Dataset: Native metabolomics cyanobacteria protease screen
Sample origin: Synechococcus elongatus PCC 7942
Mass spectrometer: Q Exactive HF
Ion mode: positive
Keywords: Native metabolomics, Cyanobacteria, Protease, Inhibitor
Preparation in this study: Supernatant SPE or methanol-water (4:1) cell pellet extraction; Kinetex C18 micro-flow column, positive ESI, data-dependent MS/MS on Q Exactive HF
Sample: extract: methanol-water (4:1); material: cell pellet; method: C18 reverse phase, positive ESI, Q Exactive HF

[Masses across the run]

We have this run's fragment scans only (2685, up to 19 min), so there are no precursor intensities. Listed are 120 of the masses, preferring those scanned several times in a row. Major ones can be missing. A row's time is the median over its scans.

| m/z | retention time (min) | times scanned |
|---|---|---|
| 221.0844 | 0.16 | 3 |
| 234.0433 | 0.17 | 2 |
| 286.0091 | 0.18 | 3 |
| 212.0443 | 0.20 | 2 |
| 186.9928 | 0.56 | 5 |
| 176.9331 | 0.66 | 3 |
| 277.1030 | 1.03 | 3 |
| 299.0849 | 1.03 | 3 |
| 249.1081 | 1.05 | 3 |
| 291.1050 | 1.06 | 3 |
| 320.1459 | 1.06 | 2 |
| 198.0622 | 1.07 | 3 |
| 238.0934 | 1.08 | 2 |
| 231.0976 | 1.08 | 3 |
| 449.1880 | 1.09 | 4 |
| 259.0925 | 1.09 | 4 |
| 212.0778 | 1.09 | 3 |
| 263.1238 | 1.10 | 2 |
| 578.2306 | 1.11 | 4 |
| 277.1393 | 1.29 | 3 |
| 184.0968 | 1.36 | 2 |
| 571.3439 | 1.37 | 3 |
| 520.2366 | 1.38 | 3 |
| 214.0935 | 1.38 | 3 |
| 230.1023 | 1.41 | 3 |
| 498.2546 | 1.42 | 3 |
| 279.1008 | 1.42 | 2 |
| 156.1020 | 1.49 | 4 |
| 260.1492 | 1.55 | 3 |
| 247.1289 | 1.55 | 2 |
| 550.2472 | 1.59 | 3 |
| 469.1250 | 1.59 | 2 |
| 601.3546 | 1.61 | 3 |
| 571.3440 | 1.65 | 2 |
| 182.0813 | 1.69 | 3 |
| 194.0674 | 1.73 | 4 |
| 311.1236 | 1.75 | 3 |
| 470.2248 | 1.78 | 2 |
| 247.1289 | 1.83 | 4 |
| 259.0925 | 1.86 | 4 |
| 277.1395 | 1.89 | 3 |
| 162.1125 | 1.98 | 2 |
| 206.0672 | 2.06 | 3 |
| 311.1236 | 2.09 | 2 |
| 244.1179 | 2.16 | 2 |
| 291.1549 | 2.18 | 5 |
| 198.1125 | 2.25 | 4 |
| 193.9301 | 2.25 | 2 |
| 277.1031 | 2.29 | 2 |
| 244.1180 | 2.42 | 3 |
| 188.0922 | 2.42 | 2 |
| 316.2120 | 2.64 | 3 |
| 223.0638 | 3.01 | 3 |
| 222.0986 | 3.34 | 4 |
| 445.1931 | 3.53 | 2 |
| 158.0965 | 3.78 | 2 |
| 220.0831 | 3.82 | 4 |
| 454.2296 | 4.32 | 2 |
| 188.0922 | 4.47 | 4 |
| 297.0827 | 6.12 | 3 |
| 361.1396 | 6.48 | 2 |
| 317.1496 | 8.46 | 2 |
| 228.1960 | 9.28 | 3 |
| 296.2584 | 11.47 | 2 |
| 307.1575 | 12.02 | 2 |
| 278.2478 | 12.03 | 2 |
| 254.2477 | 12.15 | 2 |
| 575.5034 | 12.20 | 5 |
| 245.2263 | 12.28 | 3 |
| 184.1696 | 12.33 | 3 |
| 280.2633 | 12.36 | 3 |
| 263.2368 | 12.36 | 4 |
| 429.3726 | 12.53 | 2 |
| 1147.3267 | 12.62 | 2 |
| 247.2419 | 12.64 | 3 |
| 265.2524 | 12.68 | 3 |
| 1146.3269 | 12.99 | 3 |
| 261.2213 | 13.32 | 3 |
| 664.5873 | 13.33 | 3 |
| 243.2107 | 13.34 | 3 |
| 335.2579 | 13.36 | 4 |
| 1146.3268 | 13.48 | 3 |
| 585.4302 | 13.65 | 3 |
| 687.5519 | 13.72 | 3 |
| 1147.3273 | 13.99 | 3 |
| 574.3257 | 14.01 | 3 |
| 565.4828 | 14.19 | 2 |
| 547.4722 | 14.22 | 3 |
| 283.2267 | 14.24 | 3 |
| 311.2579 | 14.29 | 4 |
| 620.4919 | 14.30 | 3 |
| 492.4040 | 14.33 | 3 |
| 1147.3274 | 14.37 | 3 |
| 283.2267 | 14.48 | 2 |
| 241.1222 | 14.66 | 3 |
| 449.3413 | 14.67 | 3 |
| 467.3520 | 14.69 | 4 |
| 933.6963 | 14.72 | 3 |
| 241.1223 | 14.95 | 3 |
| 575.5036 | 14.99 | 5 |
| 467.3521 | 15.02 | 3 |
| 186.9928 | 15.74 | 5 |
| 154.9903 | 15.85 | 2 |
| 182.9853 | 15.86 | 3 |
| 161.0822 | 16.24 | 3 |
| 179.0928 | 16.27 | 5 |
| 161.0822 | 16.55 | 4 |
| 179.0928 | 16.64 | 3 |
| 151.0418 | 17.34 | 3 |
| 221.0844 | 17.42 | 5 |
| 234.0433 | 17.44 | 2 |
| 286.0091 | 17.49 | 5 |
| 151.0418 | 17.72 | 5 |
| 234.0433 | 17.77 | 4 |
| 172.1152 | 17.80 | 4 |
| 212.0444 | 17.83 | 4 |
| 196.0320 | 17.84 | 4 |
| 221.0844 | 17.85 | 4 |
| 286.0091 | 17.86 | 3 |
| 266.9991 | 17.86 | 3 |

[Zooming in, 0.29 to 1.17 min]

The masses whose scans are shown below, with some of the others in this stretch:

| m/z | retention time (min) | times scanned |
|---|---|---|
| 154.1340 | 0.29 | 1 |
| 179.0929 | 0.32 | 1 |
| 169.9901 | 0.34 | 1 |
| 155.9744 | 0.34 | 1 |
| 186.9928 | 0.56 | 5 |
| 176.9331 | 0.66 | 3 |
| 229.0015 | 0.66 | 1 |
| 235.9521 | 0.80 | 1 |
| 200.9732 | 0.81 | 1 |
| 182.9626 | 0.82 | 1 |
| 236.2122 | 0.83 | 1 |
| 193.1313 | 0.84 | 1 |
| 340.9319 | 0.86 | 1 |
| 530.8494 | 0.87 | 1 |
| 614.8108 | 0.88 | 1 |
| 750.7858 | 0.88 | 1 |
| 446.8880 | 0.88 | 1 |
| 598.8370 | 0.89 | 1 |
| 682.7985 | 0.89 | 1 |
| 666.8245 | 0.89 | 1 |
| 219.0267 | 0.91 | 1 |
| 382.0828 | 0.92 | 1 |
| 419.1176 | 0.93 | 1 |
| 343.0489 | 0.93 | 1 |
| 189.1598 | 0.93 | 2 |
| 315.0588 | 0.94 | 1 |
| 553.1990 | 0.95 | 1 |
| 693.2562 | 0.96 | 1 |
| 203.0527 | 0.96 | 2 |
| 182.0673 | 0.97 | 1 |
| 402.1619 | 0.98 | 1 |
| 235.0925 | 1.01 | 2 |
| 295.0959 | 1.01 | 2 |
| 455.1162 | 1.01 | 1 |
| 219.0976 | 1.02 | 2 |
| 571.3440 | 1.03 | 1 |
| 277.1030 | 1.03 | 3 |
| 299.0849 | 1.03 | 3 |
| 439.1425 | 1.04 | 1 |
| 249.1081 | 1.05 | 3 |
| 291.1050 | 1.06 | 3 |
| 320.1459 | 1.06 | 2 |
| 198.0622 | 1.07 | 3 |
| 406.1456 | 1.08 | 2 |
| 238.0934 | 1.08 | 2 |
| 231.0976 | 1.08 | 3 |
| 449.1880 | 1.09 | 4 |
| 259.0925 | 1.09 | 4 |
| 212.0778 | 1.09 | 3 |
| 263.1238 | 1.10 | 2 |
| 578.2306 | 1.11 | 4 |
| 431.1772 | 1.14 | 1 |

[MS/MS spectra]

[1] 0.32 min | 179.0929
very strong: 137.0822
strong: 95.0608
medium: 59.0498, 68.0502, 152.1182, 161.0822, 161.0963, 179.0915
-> Assigned product ions: 137.0822 C6H9N4+, 95.0608 C5H7N2+, 68.0502 C4H6N+, 59.0498 C3H7O+. The ion is C8H11N4O+. Estimated probability 1.00.

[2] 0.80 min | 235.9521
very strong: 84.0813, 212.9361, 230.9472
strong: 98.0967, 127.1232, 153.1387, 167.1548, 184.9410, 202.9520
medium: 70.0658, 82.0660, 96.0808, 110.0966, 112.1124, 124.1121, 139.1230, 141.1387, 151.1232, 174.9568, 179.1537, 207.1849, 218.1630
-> Reads as inorganic or metal-containing ion. A better scan would help confirm this. Estimated probability 0.78.

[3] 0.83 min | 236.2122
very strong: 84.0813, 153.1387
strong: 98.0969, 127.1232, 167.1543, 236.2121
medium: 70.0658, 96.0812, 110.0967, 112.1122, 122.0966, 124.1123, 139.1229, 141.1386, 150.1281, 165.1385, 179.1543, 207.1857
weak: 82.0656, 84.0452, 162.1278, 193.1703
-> Assigned ions: 153.1387 C9H17N2+, 127.1232 C7H15N2+, 84.0813 C5H10N+. Ion C14H26N3+, likely [M+H]+ of C14H25N3; structure open. Estimated probability 0.97.

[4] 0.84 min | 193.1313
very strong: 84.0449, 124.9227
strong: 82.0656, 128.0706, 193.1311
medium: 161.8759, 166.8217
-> Best ion formula, uncertain: C9H18N2NaO+. This ion alone may not settle the call. Much of the strong signal is not assigned to this ion.

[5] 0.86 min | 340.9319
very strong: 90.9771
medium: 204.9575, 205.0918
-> Reads as inorganic or metal-containing ion. Estimated probability 0.80.

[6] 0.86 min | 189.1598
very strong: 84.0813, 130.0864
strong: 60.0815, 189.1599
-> The ion is C9H21N2O2+. Estimated probability 1.00.

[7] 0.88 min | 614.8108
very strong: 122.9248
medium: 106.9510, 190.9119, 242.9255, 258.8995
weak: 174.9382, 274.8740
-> Reads as inorganic or metal-containing ion. Estimated probability 0.80.

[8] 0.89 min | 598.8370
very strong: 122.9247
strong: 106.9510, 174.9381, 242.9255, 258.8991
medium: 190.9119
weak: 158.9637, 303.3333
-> Reads as inorganic or metal-containing ion. Estimated probability 0.80.

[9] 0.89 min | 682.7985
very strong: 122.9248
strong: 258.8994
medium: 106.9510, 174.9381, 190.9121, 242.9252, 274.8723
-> Reads as inorganic or metal-containing ion. Estimated probability 0.80.

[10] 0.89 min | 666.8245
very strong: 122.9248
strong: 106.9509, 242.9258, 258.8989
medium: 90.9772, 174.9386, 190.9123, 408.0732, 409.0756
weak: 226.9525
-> Reads as inorganic or metal-containing ion. Estimated probability 0.80.

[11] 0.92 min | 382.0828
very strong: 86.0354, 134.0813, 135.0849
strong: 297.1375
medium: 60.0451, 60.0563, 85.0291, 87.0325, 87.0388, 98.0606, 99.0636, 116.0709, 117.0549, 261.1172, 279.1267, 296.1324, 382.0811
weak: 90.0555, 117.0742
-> Small ions: 134.0813 C5H12NO3+, 117.0549 C5H9O3+, 116.0709 C5H10NO2+, 98.0606 C5H8NO+, 85.0291 C4H5O2+.

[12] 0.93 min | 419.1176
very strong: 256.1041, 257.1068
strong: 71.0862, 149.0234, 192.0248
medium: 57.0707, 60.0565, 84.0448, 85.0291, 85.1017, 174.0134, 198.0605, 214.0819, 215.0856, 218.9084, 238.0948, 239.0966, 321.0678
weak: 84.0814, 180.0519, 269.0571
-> Small ions: 85.1017 C6H13+, 85.0291 C4H5O2+, 84.0448 C4H6NO+.

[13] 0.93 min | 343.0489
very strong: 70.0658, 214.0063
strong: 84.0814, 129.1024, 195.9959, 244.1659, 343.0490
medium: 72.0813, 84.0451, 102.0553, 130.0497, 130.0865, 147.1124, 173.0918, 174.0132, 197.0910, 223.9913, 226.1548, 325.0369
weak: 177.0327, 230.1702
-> Precursor loses C5H7NO3 to 214.0063. Small ions: 129.1024 C6H13N2O+, 84.0814 C5H10N+, 84.0451 C4H6NO+, 72.0813 C4H10N+, 70.0658 C4H8N+. Commonly read as 84.0814 (lysine or pipecolate immonium), 84.0451 (glutamate or glutamine fragment), 70.0658 (proline immonium), though other structures fit.

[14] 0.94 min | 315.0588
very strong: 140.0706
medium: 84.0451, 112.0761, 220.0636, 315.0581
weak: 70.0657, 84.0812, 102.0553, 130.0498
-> Likely .gamma.-Glutamyl-L-glutamic Acid, NC(CCC(=O)NC(CCC(=O)O)C(=O)O)C(=O)O (C10H16N2O7, [M+K]+). This ion alone may not settle the call. Estimated probability 0.77.

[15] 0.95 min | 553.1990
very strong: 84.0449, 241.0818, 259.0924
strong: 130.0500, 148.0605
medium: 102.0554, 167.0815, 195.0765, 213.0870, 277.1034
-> The ion is C20H33N4O14+. Estimated probability 0.99.

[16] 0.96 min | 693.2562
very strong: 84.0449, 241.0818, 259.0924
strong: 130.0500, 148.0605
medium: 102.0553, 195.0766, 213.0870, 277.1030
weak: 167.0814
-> Small ions: 148.0605 C5H10NO4+, 130.0500 C5H8NO3+, 102.0553 C4H8NO2+, 84.0449 C4H6NO+. Commonly read as 84.0449 (glutamate or glutamine fragment), though other structures fit.

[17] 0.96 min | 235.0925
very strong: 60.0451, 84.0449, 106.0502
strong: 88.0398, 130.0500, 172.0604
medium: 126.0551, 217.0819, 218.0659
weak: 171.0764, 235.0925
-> Precursor loses C5H7NO3 to 106.0502. Likely NC(CCC(=O)NC(CO)C(=O)O)C(=O)O (C8H14N2O6, [M+H]+). Estimated probability 0.77.
Ranked candidates for C8H14N2O6 [M+H]+: 0.77 NC(CCC(=O)NC(CO)C(=O)O)C(=O)O; 0.23 something else

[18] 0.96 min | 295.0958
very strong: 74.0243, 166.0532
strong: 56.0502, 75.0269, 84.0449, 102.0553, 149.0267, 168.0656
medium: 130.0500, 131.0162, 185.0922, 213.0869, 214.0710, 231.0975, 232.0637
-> Precursor loses C5H7NO3 to 166.0532. Tentatively gamma-Glutamyl-methionine sulfoxide, C[S+]([O-])CCC(NC(=O)CCC(N)C(=O)O)C(=O)O (C10H18N2O6S, [M+H]+). Estimated probability 0.55.
Ranked candidates for C10H18N2O6S [M+H]+: 0.55 gamma-Glutamyl-methionine sulfoxide, C[S+]([O-])CCC(NC(=O)CCC(N)C(=O)O)C(=O)O; 0.04 C[S+]([O-])CCC(NC(=O)C(N)CCC(=O)O)C(=O)O; 0.41 something else

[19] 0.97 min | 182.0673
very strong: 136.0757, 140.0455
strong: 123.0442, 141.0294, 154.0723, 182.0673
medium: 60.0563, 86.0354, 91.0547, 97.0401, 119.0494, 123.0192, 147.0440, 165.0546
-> The ion is C6H8N5O2+. Estimated probability 0.96.
Ranked candidates for C6H7N5O2 [M+H]+: 0.26 2-amino-4a,5,7,8-tetrahydropteridine-4,6-dione, NC1=NC(=O)C2NC(=O)CNC2=N1; 0.25 Nc1nc(=O)c2c(c(=O)[nH]1)NCN2; 0.49 something else

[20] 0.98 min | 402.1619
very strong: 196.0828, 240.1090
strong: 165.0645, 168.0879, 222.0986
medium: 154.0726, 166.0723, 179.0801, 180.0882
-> Assigned product ions: 180.0882 C7H10N5O+, 154.0726 C5H8N5O+. Ion C15H24N5O8+, likely [M+H]+ of C15H23N5O8; structure open. Estimated probability 0.97.
Ranked candidates for C15H23N5O8 [M+H]+: 0.17 CC(OC1OC(CO)C(O)C(O)C1O)C(O)C1=Nc2c(nc(N)[nH]c2=O)NC1 (in silico); 0.83 something else

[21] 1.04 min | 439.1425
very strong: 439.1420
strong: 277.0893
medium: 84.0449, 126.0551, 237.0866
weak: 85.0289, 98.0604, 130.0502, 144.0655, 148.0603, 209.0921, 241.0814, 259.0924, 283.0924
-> Precursor loses C6H10O5 to 277.0893. Small ions: 130.0502 C5H8NO3+, 126.0551 C6H8NO2+, 98.0604 C5H8NO+, 85.0289 C4H5O2+, 84.0449 C4H6NO+. Commonly read as 84.0449 (glutamate or glutamine fragment), though other structures fit.

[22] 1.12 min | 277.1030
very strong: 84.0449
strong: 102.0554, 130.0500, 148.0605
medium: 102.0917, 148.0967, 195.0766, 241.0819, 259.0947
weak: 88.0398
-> Precursor loses 2 H2O to 241.0819, C5H7NO3 to 148.0605. Assigned ions: 241.0819 C10H13N2O5+, 148.0605 C5H10NO4+, 130.0500 C5H8NO3+, 102.0917 C5H12NO+, 102.0554 C4H8NO2+, 84.0449 C4H6NO+. [M+H]+ of C10H16N2O7; a weak lead is Glu-glu, NC(CCC(=O)O)C(=O)NC(CCC(=O)O)C(=O)O or something close to it. Estimated probability 0.51.
Ranked candidates for C10H16N2O7 [M+H]+: 0.40 Glu-glu, NC(CCC(=O)O)C(=O)NC(CCC(=O)O)C(=O)O; 0.07 .gamma.-Glutamyl-L-glutamic Acid, NC(CCC(=O)NC(CCC(=O)O)C(=O)O)C(=O)O; 0.53 something else

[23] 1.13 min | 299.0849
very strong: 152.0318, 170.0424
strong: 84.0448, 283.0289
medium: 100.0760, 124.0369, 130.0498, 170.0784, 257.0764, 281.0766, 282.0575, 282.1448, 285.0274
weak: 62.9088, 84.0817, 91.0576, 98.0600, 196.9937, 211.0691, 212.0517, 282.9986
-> Appears at about the same time as scan 22, and together they fit one molecule, C10H16N2O7, as [M+H]+ there and [M+Na]+ here. Without that clue: Precursor loses C5H7NO3 to 170.0424. Tentative formulas, best first: C10H16N2NaO7+, score 0.74. If right, neutral C10H16N2O7, [M+Na]+. Assuming C10H16N2NaO7+: assigned product ions: 170.0424 C5H9NNaO4+, 152.0318 C5H7NNaO3+, 84.0448 C4H6NO+.

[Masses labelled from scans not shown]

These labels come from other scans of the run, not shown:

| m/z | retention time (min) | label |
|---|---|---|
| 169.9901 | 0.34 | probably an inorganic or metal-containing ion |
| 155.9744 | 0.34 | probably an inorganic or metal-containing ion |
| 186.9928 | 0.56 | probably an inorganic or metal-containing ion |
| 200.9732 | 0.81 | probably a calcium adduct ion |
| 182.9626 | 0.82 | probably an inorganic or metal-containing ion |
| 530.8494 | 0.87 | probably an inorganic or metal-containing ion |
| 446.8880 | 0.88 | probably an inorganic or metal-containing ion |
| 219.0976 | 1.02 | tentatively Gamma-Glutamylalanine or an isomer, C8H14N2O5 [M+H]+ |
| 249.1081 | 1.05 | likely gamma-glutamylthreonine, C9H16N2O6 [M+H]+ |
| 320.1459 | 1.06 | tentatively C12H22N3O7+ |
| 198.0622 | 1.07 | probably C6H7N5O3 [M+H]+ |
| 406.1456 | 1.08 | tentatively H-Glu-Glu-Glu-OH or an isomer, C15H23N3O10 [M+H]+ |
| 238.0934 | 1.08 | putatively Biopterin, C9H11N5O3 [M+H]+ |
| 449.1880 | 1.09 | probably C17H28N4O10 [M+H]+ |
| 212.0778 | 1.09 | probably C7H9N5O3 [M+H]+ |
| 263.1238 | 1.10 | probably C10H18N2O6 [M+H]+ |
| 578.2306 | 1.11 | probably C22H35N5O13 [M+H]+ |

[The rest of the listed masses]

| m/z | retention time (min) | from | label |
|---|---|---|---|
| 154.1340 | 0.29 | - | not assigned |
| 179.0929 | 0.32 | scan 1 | C8H11N4O+ |
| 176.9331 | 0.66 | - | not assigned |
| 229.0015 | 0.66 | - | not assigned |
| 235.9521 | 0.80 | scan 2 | probably an inorganic or metal-containing ion |
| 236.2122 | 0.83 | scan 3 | probably C14H25N3 [M+H]+ |
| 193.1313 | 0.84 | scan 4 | tentatively C9H18N2NaO+ (the spectrum may be mixed) |
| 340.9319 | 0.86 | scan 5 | probably an inorganic or metal-containing ion |
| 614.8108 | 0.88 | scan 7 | probably an inorganic or metal-containing ion |
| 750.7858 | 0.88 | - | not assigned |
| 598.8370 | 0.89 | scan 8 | probably an inorganic or metal-containing ion |
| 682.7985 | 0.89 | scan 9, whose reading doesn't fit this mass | not assigned |
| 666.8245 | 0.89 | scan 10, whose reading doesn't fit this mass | not assigned |
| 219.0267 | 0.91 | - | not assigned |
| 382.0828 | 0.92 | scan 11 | not assigned |
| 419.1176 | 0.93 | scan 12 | not assigned |
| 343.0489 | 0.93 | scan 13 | not assigned |
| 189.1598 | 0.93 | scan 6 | C9H21N2O2+ |
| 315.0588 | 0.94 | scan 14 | likely .gamma.-Glutamyl-L-glutamic Acid, C10H16N2O7 [M+K]+ |
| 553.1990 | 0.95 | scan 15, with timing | probably [2M+H]+ of the molecule that gives 277.1030 (tentatively Glu-glu or an isomer) |
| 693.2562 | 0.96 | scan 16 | not assigned |
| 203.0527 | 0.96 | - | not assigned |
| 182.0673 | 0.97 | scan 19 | C6H8N5O2+ |
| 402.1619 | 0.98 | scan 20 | probably C15H23N5O8 [M+H]+ |
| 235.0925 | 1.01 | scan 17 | likely NC(CCC(=O)NC(CO)C(=O)O)C(=O)O, C8H14N2O6 [M+H]+ |
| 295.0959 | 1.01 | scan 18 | tentatively gamma-Glutamyl-methionine sulfoxide, C10H18N2O6S [M+H]+ |
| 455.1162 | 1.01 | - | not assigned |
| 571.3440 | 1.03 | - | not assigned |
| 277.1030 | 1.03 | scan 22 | tentatively Glu-glu or an isomer, C10H16N2O7 [M+H]+ |
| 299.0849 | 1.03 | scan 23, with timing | probably [M+Na]+ of the molecule that gives 277.1030 (tentatively Glu-glu or an isomer) |
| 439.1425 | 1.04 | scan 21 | not assigned |
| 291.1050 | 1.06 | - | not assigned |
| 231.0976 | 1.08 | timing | probably [M+H-H2O]+ of the molecule that gives 249.1081 (likely gamma-glutamylthreonine) |
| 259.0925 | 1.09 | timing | probably [M+H-H2O]+ of the molecule that gives 277.1030 (tentatively Glu-glu or an isomer) |
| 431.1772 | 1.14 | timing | probably [M+H-H2O]+ of the molecule that gives 449.1880 (C17H28N4O10) |

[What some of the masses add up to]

- At 1.03 min, 4 masses probably come from one molecule, tentatively Glu-glu or an isomer (C10H16N2O7): 277.1030 [M+H]+, 299.0849 [M+Na]+, 259.0925 [M+H-H2O]+ and 553.1990 [2M+H]+.
- At 1.05 min, 2 masses probably come from one molecule, likely gamma-glutamylthreonine (C9H16N2O6): 249.1081 [M+H]+ and 231.0976 [M+H-H2O]+.
- At 1.09 min, 2 masses probably come from one molecule, C17H28N4O10: 449.1880 [M+H]+ and 431.1772 [M+H-H2O]+.